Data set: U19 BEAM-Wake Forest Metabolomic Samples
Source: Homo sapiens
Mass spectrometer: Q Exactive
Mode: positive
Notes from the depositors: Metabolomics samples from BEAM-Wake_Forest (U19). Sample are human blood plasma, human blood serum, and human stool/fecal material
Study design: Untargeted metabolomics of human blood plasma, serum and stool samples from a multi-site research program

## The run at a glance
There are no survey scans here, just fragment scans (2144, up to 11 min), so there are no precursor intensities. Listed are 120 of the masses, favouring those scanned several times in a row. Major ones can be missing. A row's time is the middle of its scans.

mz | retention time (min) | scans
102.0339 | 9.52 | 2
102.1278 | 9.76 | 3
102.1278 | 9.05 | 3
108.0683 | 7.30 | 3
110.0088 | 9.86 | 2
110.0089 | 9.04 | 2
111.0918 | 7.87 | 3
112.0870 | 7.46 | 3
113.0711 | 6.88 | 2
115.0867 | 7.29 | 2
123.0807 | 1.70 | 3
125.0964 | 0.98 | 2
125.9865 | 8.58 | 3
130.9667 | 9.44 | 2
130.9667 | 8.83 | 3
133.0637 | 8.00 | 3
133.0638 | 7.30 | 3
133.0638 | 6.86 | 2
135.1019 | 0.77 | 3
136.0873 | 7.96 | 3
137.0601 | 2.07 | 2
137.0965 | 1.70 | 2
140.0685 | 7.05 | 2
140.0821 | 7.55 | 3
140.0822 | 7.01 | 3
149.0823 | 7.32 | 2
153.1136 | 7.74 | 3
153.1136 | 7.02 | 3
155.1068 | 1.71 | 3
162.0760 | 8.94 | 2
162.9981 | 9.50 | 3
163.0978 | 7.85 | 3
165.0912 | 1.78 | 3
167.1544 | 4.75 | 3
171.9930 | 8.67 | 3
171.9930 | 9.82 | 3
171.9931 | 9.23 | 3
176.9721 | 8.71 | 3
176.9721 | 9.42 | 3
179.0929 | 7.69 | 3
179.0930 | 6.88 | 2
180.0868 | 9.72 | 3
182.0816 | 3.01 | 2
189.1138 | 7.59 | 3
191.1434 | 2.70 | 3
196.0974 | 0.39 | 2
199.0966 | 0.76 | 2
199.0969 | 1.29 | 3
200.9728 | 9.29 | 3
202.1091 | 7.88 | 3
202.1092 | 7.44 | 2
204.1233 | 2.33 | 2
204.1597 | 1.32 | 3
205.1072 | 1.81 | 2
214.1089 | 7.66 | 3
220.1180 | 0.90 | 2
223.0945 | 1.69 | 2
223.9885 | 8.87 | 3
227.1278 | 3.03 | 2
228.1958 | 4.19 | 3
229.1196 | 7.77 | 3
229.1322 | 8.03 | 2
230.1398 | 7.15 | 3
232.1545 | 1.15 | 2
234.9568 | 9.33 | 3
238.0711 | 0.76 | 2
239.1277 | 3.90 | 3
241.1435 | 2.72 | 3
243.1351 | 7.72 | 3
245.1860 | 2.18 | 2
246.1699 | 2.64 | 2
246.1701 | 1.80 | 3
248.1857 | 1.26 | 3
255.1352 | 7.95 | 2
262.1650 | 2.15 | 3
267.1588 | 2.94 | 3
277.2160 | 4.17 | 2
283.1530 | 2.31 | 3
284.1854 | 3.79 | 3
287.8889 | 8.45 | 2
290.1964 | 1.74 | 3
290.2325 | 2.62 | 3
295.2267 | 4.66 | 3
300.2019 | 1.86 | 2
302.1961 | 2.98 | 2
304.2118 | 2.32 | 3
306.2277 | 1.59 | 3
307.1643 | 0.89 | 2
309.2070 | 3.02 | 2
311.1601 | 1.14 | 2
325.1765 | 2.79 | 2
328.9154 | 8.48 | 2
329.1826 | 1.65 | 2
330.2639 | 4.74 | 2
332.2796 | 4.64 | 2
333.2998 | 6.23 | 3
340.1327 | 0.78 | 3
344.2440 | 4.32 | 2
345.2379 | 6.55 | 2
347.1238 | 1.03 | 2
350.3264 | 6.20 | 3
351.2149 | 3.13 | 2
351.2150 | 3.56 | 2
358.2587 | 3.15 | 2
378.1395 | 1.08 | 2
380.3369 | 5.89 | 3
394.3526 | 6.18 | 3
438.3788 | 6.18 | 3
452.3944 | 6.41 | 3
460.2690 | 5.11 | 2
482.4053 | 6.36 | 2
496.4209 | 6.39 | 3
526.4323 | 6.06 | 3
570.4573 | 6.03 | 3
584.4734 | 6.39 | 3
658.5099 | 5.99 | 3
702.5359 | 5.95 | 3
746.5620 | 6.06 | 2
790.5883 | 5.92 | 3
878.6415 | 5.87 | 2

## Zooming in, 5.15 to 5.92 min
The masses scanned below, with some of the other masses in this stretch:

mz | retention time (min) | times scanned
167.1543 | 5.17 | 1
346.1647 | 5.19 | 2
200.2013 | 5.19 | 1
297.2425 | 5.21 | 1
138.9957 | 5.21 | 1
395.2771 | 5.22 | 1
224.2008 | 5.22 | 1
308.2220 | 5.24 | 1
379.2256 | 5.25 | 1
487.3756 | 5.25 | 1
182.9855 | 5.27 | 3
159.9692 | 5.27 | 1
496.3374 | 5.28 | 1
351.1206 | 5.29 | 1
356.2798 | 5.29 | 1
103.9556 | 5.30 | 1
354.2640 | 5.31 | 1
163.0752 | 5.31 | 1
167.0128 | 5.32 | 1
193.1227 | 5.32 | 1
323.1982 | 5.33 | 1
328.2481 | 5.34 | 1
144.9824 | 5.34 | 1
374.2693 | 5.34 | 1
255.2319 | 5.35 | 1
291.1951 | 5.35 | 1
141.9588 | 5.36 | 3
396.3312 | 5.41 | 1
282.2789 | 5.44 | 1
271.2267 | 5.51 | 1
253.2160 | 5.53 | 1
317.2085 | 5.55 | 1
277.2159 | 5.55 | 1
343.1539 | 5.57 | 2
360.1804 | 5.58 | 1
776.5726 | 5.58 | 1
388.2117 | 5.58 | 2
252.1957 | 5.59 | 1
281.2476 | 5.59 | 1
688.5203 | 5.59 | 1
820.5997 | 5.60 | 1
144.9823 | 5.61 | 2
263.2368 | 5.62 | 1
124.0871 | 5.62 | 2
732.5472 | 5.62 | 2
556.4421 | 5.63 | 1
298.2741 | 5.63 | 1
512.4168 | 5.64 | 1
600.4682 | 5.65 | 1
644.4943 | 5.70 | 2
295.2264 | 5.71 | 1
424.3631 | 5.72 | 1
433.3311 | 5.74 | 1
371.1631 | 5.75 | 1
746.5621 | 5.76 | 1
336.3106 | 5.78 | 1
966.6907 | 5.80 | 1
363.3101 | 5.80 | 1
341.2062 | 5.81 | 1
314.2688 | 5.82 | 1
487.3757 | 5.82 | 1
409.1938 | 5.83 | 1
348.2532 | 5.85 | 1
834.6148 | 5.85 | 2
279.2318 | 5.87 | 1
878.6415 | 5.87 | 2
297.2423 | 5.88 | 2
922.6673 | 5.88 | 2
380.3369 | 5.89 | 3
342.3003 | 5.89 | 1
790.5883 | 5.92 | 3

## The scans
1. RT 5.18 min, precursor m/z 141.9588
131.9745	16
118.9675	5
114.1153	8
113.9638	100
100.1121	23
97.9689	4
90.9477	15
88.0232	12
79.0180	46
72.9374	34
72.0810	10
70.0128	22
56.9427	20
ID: Probably not a sample metabolite as such: iron adduct ion, FeC3H4NO2+. This scan alone may not settle the call.

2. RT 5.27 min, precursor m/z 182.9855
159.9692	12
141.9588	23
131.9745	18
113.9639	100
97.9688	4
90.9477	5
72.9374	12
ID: Reads as inorganic or metal-containing ion.

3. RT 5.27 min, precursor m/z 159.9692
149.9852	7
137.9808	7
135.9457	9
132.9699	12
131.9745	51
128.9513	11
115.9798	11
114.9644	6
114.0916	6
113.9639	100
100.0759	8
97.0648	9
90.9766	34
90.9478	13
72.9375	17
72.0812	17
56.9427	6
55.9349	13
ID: Reads as inorganic or metal-containing ion.

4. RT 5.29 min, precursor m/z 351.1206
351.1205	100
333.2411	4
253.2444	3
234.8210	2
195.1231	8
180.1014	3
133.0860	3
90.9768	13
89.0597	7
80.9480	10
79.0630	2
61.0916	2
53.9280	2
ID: The ion is C19H20NaO5+. This ion alone may not settle the call.

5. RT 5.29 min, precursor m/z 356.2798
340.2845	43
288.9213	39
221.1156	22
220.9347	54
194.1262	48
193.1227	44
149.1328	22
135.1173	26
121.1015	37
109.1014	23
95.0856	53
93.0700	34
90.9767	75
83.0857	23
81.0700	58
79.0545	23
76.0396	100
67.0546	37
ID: Tentatively the lipid FA 18:1;O amide of glycine (C20H37NO4, [M+H]+).
Annotated peaks: 67.0546 C5H7+; 76.0396 C2H6NO2+; 79.0545 C6H7+; 81.0700 C6H9+; 83.0857 C6H11+; 93.0700 C7H9+; 95.0856 C7H11+; 109.1014 C8H13+; 121.1015 C9H13+; 135.1173 C10H15+; 149.1328 C11H17+; 193.1227 C12H17O2+

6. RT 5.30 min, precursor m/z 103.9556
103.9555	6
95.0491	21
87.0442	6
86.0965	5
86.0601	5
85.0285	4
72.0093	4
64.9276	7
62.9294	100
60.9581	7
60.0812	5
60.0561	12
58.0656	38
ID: No formula scored well. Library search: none.

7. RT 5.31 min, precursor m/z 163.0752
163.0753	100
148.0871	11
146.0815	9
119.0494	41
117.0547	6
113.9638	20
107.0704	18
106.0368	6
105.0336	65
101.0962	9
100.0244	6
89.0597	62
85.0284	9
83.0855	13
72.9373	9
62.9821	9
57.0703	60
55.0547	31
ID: The ion is C10H11O2+.

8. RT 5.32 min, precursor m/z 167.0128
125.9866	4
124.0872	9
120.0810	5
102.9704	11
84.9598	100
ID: Reads as inorganic or metal-containing ion.

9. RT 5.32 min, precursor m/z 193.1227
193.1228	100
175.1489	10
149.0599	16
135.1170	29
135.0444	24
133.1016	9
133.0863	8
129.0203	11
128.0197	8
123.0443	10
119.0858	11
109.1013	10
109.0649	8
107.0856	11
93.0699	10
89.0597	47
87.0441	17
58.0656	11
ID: Ion C12H17O2+, likely [M+H]+ of C12H16O2; structure open.
Annotated peaks: 87.0441 C4H7O2+; 93.0699 C7H9+; 107.0856 C8H11+ (loss of C4H6O2); 109.0649 C7H9O+ (loss of C5H8O); 109.1013 C8H13+ (loss of C4H4O2); 119.0858 C9H11+ (loss of C3H6O2); 123.0443 C7H7O2+ (loss of C5H10); 133.1016 C10H13+ (loss of C2H4O2); 135.0444 C8H7O2+ (loss of C4H10); 135.1170 C10H15+ (loss of C2H2O2); 149.0599 C9H9O2+ (loss of C3H8); 193.1228 C12H17O2+ precursor

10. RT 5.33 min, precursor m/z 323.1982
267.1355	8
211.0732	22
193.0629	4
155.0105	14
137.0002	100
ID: Likely butyl 3-dibutoxyphosphorylpropanoate, CCCCOC(=O)CCP(=O)(OCCCC)OCCCC (C15H31O5P, [M+H]+).
Chance of each structure for C15H31O5P [M+H]+: butyl 3-dibutoxyphosphorylpropanoate, CCCCOC(=O)CCP(=O)(OCCCC)OCCCC 73%; something else 27%
Annotated peaks: 137.0002 C3H6O4P+; 155.0105 C3H8O5P+; 193.0629 C7H14O4P+; 211.0732 C7H16O5P+; 267.1355 C11H24O5P+ (loss of C4H8)

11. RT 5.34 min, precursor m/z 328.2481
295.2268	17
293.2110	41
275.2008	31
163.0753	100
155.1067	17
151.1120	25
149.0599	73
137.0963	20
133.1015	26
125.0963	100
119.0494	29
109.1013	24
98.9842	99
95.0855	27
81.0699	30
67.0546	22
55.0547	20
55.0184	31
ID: Ion C18H34NO4+, likely [M+NH4]+ of C18H30O4; structure open.
Annotated peaks: 55.0184 C3H3O+; 55.0547 C4H7+; 67.0546 C5H7+; 81.0699 C6H9+; 95.0855 C7H11+; 109.1013 C8H13+; 119.0494 C8H7O+; 125.0963 C8H13O+; 133.1015 C10H13+; 137.0963 C9H13O+; 149.0599 C9H9O2+; 151.1120 C10H15O+; 155.1067 C9H15O2+; 163.0753 C10H11O2+; 275.2008 C18H27O2+ (loss of 2 H2O + NH3); 293.2110 C18H29O3+ (loss of H2O + NH3)

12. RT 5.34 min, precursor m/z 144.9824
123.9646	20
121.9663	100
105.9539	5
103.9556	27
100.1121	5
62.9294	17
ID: Reads as inorganic or metal-containing ion.

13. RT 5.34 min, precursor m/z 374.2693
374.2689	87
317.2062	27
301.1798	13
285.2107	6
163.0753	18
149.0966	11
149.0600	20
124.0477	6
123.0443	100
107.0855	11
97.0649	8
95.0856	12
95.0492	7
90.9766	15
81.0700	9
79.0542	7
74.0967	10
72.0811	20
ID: Ion C23H36NO3+, likely [M+H]+ of C23H35NO3; structure open.
Annotated peaks: 72.0811 C4H10N+; 74.0967 C4H12N+; 79.0542 C6H7+; 81.0700 C6H9+; 95.0492 C6H7O+; 95.0856 C7H11+; 97.0649 C6H9O+; 107.0855 C8H11+; 123.0443 C7H7O2+; 149.0600 C9H9O2+; 149.0966 C10H13O+; 163.0753 C10H11O2+; 301.1798 C19H25O3+ (loss of C4H11N); 374.2689 C23H36NO3+ precursor

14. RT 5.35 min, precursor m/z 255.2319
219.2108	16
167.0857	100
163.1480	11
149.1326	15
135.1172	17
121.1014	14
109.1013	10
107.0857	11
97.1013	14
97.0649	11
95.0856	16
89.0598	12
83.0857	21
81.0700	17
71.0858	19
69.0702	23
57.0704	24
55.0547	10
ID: The ion is C16H31O2+.
Annotated peaks: 55.0547 C4H7+; 57.0704 C4H9+; 69.0702 C5H9+; 71.0858 C5H11+; 81.0700 C6H9+; 83.0857 C6H11+; 95.0856 C7H11+; 97.0649 C6H9O+; 97.1013 C7H13+; 107.0857 C8H11+; 109.1013 C8H13+; 121.1014 C9H13+; 135.1172 C10H15+; 219.2108 C16H27+ (loss of 2 H2O)

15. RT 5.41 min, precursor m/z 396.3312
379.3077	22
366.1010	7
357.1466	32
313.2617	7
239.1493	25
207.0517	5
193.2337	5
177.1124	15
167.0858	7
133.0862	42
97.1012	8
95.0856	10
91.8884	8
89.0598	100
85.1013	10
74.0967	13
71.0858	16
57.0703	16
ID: [M+NH4]+ of C20H42O6; a weak lead is 2-[2-[2-[2-(2-decoxyethoxy)ethoxy]ethoxy]ethoxy]ethanol, CCCCCCCCCCOCCOCCOCCOCCOCCO or something close to it. Class: Organooxygen compounds.
Annotated peaks: 57.0703 C4H9+; 71.0858 C5H11+; 85.1013 C6H13+; 89.0598 C4H9O2+; 95.0856 C7H11+; 97.1012 C7H13+; 133.0862 C6H13O3+; 177.1124 C8H17O4+; 239.1493 C10H23O6+

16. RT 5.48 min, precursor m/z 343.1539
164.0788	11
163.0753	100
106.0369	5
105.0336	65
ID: [M+H]+ of C20H22O5; best candidate, uncertain: Di(propylene glycol) dibenzoate, CC(COCC(C)OC(=O)c1ccccc1)OC(=O)c1ccccc1.
Chance of each structure for C20H22O5 [M+H]+: Di(propylene glycol) dibenzoate, CC(COCC(C)OC(=O)c1ccccc1)OC(=O)c1ccccc1 61%; 2-(2-benzoyloxypropoxy)propyl benzoate, CC(COC(=O)c1ccccc1)OCC(C)OC(=O)c1ccccc1 11%; 3-(3-benzoyloxypropoxy)propyl benzoate, O=C(OCCCOCCCOC(=O)c1ccccc1)c1ccccc1 10%; 2-(1-benzoyloxypropan-2-yloxy)propyl benzoate, CC(COC(=O)c1ccccc1)OC(C)COC(=O)c1ccccc1 9%; something else 9%
Annotated peaks: 105.0336 C7H5O+; 163.0753 C10H11O2+

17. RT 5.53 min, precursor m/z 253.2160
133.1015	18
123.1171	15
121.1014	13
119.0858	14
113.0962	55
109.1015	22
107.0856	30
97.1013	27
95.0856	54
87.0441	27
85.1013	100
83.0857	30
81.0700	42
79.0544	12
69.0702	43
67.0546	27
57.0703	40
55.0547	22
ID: [M+H-H2O]+ of C16H30O3; best candidate, uncertain: 10-keto palmitic acid, CCCCCCC(=O)CCCCCCCCC(=O)O.
Chance of each structure for C16H30O3 [M+H-H2O]+: 10-keto palmitic acid, CCCCCCC(=O)CCCCCCCCC(=O)O 57%; something else 43%
Annotated peaks: 55.0547 C4H7+; 57.0703 C4H9+; 67.0546 C5H7+; 69.0702 C5H9+; 79.0544 C6H7+; 81.0700 C6H9+; 83.0857 C6H11+; 85.1013 C6H13+; 87.0441 C4H7O2+; 95.0856 C7H11+; 97.1013 C7H13+; 107.0856 C8H11+; 109.1015 C8H13+; 113.0962 C7H13O+; 119.0858 C9H11+; 121.1014 C9H13+; 123.1171 C9H15+; 133.1015 C10H13+

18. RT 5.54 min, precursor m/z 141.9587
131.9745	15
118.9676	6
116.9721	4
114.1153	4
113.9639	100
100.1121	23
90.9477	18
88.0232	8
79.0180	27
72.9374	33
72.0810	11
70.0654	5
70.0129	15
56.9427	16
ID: Probably not a sample metabolite as such: iron adduct ion, FeC3H4NO2+.

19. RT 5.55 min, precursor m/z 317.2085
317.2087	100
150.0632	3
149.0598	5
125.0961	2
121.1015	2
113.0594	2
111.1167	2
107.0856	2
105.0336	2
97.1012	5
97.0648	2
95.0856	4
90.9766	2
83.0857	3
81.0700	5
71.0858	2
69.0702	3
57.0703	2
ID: Best ion formula, uncertain: C18H30NaO3+. This scan alone may not settle the call.
Annotated peaks: 57.0703 C4H9+; 69.0702 C5H9+; 71.0858 C5H11+; 81.0700 C6H9+; 83.0857 C6H11+; 95.0856 C7H11+; 97.0648 C6H9O+; 97.1012 C7H13+; 105.0336 C7H5O+; 107.0856 C8H11+; 111.1167 C8H15+; 113.0594 C6H9O2+; 121.1015 C9H13+; 125.0961 C8H13O+; 149.0598 C9H9O2+; 317.2087 C18H30NaO3+ precursor

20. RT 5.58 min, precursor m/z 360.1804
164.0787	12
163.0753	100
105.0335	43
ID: Appears at about the same time as scan 16, and together they fit one molecule, C20H22O5, as [M+H]+ there and [M+NH4]+ here. [M+NH4]+ of C20H22O5; best candidate, uncertain: Di(propylene glycol) dibenzoate, CC(COCC(C)OC(=O)c1ccccc1)OC(=O)c1ccccc1.
Chance of each structure for C20H22O5 [M+NH4]+: Di(propylene glycol) dibenzoate, CC(COCC(C)OC(=O)c1ccccc1)OC(=O)c1ccccc1 63%; 2-(2-benzoyloxypropoxy)propyl benzoate, CC(COC(=O)c1ccccc1)OCC(C)OC(=O)c1ccccc1 14%; 2-(1-benzoyloxypropan-2-yloxy)propyl benzoate, CC(COC(=O)c1ccccc1)OC(C)COC(=O)c1ccccc1 6%; 3-(3-benzoyloxypropoxy)propyl benzoate, O=C(OCCCOCCCOC(=O)c1ccccc1)c1ccccc1 4%; something else 13%
Annotated peaks: 105.0335 C7H5O+; 163.0753 C10H11O2+

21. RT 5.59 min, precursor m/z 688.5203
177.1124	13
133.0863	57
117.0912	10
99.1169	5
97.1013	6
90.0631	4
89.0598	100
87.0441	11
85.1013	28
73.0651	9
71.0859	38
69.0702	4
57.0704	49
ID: [M+NH4]+ of C34H70O12; a weak lead is CCCCCCCCCCCCOCCOCCOCCOCCOCCOCCOCCOCCOCCOCCOCCO or something close to it. Class: Organooxygen compounds.
Annotated peaks: 57.0704 C4H9+; 69.0702 C5H9+; 71.0859 C5H11+; 73.0651 C4H9O+; 85.1013 C6H13+; 87.0441 C4H7O2+; 89.0598 C4H9O2+; 97.1013 C7H13+; 99.1169 C7H15+; 117.0912 C6H13O2+; 133.0863 C6H13O3+; 177.1124 C8H17O4+

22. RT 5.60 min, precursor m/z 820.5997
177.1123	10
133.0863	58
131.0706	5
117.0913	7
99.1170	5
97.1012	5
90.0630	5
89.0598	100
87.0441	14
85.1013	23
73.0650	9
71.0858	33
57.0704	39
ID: Ion C40H86NO15+, likely [M+NH4]+ of C40H82O15; structure open.
Chance of each structure for C40H82O15 [M+NH4]+: CCCCCCCCCCCCOCCOCCOCCOCCOCCOCCOCCOCCOCCOCCOCCOCCOCCOCCO 42%; something else 58%
Annotated peaks: 57.0704 C4H9+; 71.0858 C5H11+; 73.0650 C4H9O+; 85.1013 C6H13+; 87.0441 C4H7O2+; 89.0598 C4H9O2+; 97.1012 C7H13+; 99.1170 C7H15+; 117.0913 C6H13O2+; 131.0706 C6H11O3+; 133.0863 C6H13O3+; 177.1123 C8H17O4+

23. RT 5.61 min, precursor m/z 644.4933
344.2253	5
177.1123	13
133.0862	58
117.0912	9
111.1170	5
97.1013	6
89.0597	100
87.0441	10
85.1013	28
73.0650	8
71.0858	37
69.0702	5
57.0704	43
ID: [M+NH4]+ of C32H66O11; a weak lead is CCCCCCCCCCCCOCCOCCOCCOCCOCCOCCOCCOCCOCCOCCO or something close to it.
Annotated peaks: 57.0704 C4H9+; 69.0702 C5H9+; 71.0858 C5H11+; 73.0650 C4H9O+; 85.1013 C6H13+; 87.0441 C4H7O2+; 89.0597 C4H9O2+; 97.1013 C7H13+; 111.1170 C8H15+; 117.0912 C6H13O2+; 133.0862 C6H13O3+; 177.1123 C8H17O4+

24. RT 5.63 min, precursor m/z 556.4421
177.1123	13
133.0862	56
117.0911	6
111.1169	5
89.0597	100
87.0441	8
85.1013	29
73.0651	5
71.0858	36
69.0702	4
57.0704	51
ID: [M+NH4]+ of C28H58O9; probably Octaethylene glycol monododecyl ether, CCCCCCCCCCCCOCCOCCOCCOCCOCCOCCOCCOCCO or a near isomer.
Annotated peaks: 57.0704 C4H9+; 69.0702 C5H9+; 71.0858 C5H11+; 73.0651 C4H9O+; 85.1013 C6H13+; 87.0441 C4H7O2+; 89.0597 C4H9O2+; 111.1169 C8H15+; 117.0911 C6H13O2+; 133.0862 C6H13O3+; 177.1123 C8H17O4+

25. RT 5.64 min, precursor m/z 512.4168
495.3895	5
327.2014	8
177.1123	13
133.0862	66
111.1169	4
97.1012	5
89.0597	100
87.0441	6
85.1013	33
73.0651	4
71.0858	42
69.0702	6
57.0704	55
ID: [M+NH4]+ of C26H54O8; a weak lead is Dodecylheptaglycol, CCCCCCCCCCCCOCCOCCOCCOCCOCCOCCOCCO or something close to it.
Annotated peaks: 57.0704 C4H9+; 69.0702 C5H9+; 71.0858 C5H11+; 73.0651 C4H9O+; 85.1013 C6H13+; 87.0441 C4H7O2+; 89.0597 C4H9O2+; 97.1012 C7H13+; 111.1169 C8H15+; 133.0862 C6H13O3+; 177.1123 C8H17O4+; 327.2014 C14H31O8+; 495.3895 C26H55O8+ (loss of NH3)

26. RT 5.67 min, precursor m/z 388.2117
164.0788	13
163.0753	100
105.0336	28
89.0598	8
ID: Best ion formula, uncertain: C22H30NO5+.
Annotated peaks: 105.0336 C7H5O+; 163.0753 C10H11O2+

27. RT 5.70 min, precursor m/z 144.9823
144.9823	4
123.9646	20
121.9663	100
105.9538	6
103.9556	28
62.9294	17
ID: Reads as inorganic or metal-containing ion.

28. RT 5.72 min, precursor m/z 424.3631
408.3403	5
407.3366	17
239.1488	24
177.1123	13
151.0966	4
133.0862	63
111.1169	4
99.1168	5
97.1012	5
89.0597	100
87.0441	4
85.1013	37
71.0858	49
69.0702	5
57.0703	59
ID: [M+NH4]+ of C22H46O6; a weak lead is Laureth-5, CCCCCCCCCCCCOCCOCCOCCOCCOCCO or something close to it.
Annotated peaks: 57.0703 C4H9+; 69.0702 C5H9+; 71.0858 C5H11+; 85.1013 C6H13+; 87.0441 C4H7O2+; 97.1012 C7H13+; 99.1168 C7H15+; 111.1169 C8H15+; 151.0966 C6H15O4+; 239.1488 C10H23O6+; 407.3366 C22H47O6+ (loss of NH3)

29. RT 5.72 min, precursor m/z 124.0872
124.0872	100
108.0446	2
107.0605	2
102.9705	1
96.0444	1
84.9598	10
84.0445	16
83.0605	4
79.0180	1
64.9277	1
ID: Best ion formula, uncertain: C6H10N3+. This spectrum alone may not be enough to confirm it.

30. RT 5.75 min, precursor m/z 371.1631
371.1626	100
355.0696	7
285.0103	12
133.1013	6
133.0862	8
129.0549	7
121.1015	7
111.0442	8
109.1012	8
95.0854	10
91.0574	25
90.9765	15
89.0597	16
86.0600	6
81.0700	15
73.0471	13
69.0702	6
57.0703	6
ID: Fragments with one fitting formula: 133.1013 C10H13+, 133.0862 C6H13O3+, 129.0549 C6H9O3+, 121.1015 C9H13+, 111.0442 C6H7O2+, 109.1012 C8H13+, 95.0854 C7H11+, 89.0597 C4H9O2+, 86.0600 C4H8NO+, 81.0700 C6H9+, 69.0702 C5H9+, 57.0703 C4H9+. No formula scored well. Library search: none.

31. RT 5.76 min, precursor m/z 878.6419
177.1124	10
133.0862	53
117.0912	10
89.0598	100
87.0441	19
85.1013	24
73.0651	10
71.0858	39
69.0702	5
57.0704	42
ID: [M+NH4]+ of C43H88O16; a weak lead is CCCCCCCCCCCCCOCCOCCOCCOCCOCCOCCOCCOCCOCCOCCOCCOCCOCCOCCOCCO or something close to it.
Chance of each structure for C43H88O16 [M+NH4]+: CCCCCCCCCCCCCOCCOCCOCCOCCOCCOCCOCCOCCOCCOCCOCCOCCOCCOCCOCCO 28%; CC(C)CCCCCCCCCCOCCOCCOCCOCCOCCOCCOCCOCCOCCOCCOCCOCCOCCOCCOCCO 7%; something else 65%
Annotated peaks: 57.0704 C4H9+; 69.0702 C5H9+; 71.0858 C5H11+; 73.0651 C4H9O+; 85.1013 C6H13+; 87.0441 C4H7O2+; 89.0598 C4H9O2+; 117.0912 C6H13O2+; 133.0862 C6H13O3+; 177.1124 C8H17O4+

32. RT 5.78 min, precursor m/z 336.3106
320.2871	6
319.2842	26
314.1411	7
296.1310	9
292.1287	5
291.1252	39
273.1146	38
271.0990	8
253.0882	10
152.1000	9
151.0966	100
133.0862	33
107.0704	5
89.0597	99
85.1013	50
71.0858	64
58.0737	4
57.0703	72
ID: [M+NH4]+ of C18H38O4; probably Triethylene Glycol Monododecyl Ether, CCCCCCCCCCCCOCCOCCOCCO or a near isomer. Class: Organooxygen compounds.
Annotated peaks: 57.0703 C4H9+; 71.0858 C5H11+; 85.1013 C6H13+; 107.0704 C4H11O3+; 151.0966 C6H15O4+; 319.2842 C18H39O4+ (loss of NH3)

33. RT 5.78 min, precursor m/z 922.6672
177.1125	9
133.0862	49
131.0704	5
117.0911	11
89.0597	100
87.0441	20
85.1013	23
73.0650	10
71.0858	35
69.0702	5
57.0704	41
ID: [M+NH4]+ of C45H92O17; a weak lead is CCCCCCCCCCCCCOCCOCCOCCOCCOCCOCCOCCOCCOCCOCCOCCOCCOCCOCCOCCOCCO or something close to it.
Chance of each structure for C45H92O17 [M+NH4]+: CCCCCCCCCCCCCOCCOCCOCCOCCOCCOCCOCCOCCOCCOCCOCCOCCOCCOCCOCCOCCO 33%; CC(C)CCCCCCCCCCOCCOCCOCCOCCOCCOCCOCCOCCOCCOCCOCCOCCOCCOCCOCCOCCO 9%; something else 58%
Annotated peaks: 57.0704 C4H9+; 69.0702 C5H9+; 71.0858 C5H11+; 73.0650 C4H9O+; 85.1013 C6H13+; 87.0441 C4H7O2+; 89.0597 C4H9O2+; 117.0911 C6H13O2+; 131.0704 C6H11O3+; 133.0862 C6H13O3+; 177.1125 C8H17O4+

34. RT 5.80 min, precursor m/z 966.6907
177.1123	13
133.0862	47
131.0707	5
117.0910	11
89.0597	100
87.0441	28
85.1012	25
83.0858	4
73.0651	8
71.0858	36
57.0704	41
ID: [M+NH4]+ of C47H96O18; a weak lead is CCCCCCCCCCCCCOCCOCCOCCOCCOCCOCCOCCOCCOCCOCCOCCOCCOCCOCCOCCOCCOCCO or something close to it.
Chance of each structure for C47H96O18 [M+NH4]+: CCCCCCCCCCCCCOCCOCCOCCOCCOCCOCCOCCOCCOCCOCCOCCOCCOCCOCCOCCOCCOCCO 28%; CC(C)CCCCCCCCCCOCCOCCOCCOCCOCCOCCOCCOCCOCCOCCOCCOCCOCCOCCOCCOCCOCCO 15%; something else 57%
Annotated peaks: 57.0704 C4H9+; 71.0858 C5H11+; 73.0651 C4H9O+; 83.0858 C6H11+; 85.1012 C6H13+; 87.0441 C4H7O2+; 89.0597 C4H9O2+; 117.0910 C6H13O2+; 131.0707 C6H11O3+; 133.0862 C6H13O3+; 177.1123 C8H17O4+

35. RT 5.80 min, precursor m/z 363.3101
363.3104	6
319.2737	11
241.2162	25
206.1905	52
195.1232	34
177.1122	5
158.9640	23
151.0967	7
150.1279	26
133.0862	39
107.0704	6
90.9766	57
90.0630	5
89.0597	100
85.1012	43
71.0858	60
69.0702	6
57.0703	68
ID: [M+H]+ of C20H42O5; a weak lead is 3,6,9,12-Tetraoxatetracosan-1-ol, CCCCCCCCCCCCOCCOCCOCCOCCO or something close to it.
Annotated peaks: 57.0703 C4H9+; 69.0702 C5H9+; 71.0858 C5H11+; 85.1012 C6H13+; 107.0704 C4H11O3+; 151.0967 C6H15O4+; 195.1232 C8H19O5+; 363.3104 C20H43O5+ precursor

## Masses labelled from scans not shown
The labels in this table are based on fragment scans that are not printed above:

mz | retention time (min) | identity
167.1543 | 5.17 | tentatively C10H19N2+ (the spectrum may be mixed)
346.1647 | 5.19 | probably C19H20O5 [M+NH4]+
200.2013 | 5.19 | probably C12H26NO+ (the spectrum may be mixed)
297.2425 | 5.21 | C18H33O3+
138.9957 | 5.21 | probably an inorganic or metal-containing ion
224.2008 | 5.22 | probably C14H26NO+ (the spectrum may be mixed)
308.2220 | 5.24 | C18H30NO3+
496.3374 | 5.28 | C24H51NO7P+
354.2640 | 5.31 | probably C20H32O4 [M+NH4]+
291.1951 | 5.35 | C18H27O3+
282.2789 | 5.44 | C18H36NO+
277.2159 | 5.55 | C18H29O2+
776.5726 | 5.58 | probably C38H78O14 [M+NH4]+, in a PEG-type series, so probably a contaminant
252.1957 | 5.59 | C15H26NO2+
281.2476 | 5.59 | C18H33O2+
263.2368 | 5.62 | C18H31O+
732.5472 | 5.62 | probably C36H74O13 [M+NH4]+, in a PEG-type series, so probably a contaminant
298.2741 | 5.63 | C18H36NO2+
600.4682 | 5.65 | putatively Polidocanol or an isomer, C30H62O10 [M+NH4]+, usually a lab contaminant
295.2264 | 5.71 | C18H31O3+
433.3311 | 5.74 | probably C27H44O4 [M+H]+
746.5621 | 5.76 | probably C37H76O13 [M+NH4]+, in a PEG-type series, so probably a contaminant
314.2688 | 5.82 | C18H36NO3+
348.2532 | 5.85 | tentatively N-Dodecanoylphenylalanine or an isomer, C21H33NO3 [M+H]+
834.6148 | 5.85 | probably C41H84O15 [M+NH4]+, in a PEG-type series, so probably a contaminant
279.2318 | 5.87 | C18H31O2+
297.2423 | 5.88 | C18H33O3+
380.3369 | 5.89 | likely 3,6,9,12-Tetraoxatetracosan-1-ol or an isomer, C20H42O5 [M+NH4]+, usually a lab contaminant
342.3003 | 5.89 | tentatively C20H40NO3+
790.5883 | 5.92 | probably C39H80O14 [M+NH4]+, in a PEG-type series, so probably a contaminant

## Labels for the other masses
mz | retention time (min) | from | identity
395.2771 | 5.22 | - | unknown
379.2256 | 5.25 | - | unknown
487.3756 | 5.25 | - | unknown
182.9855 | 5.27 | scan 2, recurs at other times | probably an inorganic or metal-containing ion (perhaps background, or a peak's tail)
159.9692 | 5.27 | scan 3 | probably an inorganic or metal-containing ion
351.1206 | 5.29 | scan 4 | probably C19H20NaO5+
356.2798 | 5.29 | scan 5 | tentatively FA 18:1;O amide of glycine, C20H37NO4 [M+H]+
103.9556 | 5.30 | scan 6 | unknown
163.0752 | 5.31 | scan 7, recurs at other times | probably C10H11O2+ (perhaps background, or a peak's tail)
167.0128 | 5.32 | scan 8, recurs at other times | probably an inorganic or metal-containing ion (perhaps background, or a peak's tail)
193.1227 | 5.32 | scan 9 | probably C12H16O2 [M+H]+
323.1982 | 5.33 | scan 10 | likely butyl 3-dibutoxyphosphorylpropanoate, C15H31O5P [M+H]+, usually a lab contaminant
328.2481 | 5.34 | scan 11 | probably C18H30O4 [M+NH4]+
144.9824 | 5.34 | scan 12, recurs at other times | probably an inorganic or metal-containing ion (perhaps background, or a peak's tail)
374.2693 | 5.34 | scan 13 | probably C23H35NO3 [M+H]+
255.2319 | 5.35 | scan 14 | C16H31O2+
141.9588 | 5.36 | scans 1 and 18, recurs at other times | probably an iron adduct ion (perhaps background, or a peak's tail)
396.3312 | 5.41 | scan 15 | tentatively 2-[2-[2-[2-(2-decoxyethoxy)ethoxy]ethoxy]ethoxy]ethanol or an isomer, C20H42O6 [M+NH4]+, usually a lab contaminant
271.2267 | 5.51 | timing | probably [M+H]+ of the molecule that gives 253.2160 (tentatively 10-keto palmitic acid)
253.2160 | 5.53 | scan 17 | tentatively 10-keto palmitic acid, C16H30O3 [M+H-H2O]+
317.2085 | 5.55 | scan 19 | tentatively C18H30NaO3+
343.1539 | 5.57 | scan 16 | tentatively Di(propylene glycol) dibenzoate, C20H22O5 [M+H]+, usually a lab contaminant
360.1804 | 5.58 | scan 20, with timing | probably [M+NH4]+ of the molecule that gives 343.1539 (tentatively Di(propylene glycol) dibenzoate), usually a lab contaminant
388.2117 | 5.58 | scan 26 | tentatively C22H30NO5+
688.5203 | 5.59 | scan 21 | tentatively CCCCCCCCCCCCOCCOCCOCCOCCOCCOCCOCCOCCOCCOCCOCCO or an isomer, C34H70O12 [M+NH4]+, usually a lab contaminant
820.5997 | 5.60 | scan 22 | probably C40H82O15 [M+NH4]+, in a PEG-type series, so probably a contaminant
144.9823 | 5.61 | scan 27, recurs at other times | probably an inorganic or metal-containing ion (perhaps background, or a peak's tail)
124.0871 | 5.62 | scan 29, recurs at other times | tentatively C6H10N3+ (perhaps background, or a peak's tail)
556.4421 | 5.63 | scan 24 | likely Octaethylene glycol monododecyl ether or an isomer, C28H58O9 [M+NH4]+, usually a lab contaminant
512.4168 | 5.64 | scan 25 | tentatively Dodecylheptaglycol or an isomer, C26H54O8 [M+NH4]+, usually a lab contaminant
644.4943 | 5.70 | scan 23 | tentatively CCCCCCCCCCCCOCCOCCOCCOCCOCCOCCOCCOCCOCCOCCO or an isomer, C32H66O11 [M+NH4]+, usually a lab contaminant
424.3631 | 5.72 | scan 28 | tentatively Laureth-5 or an isomer, C22H46O6 [M+NH4]+, usually a lab contaminant
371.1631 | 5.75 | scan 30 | unknown
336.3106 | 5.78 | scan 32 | likely Triethylene Glycol Monododecyl Ether or an isomer, C18H38O4 [M+NH4]+, usually a lab contaminant
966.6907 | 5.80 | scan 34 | tentatively CCCCCCCCCCCCCOCCOCCOCCOCCOCCOCCOCCOCCOCCOCCOCCOCCOCCOCCOCCOCCOCCO or an isomer, C47H96O18 [M+NH4]+, usually a lab contaminant
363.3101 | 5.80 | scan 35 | tentatively 3,6,9,12-Tetraoxatetracosan-1-ol or an isomer, C20H42O5 [M+H]+, usually a lab contaminant
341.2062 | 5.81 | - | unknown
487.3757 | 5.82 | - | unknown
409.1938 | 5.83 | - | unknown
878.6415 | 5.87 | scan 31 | tentatively CCCCCCCCCCCCCOCCOCCOCCOCCOCCOCCOCCOCCOCCOCCOCCOCCOCCOCCOCCO or an isomer, C43H88O16 [M+NH4]+, usually a lab contaminant
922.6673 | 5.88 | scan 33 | tentatively CCCCCCCCCCCCCOCCOCCOCCOCCOCCOCCOCCOCCOCCOCCOCCOCCOCCOCCOCCOCCO or an isomer, C45H92O17 [M+NH4]+, usually a lab contaminant

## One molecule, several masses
- At 5.53 min, 2 masses probably come from one molecule, tentatively 10-keto palmitic acid (C16H30O3): 253.2160 [M+H-H2O]+ and 271.2267 [M+H]+.
- At 5.57 min, 2 masses probably come from one molecule, tentatively Di(propylene glycol) dibenzoate (C20H22O5), usually a lab contaminant: 343.1539 [M+H]+ and 360.1804 [M+NH4]+.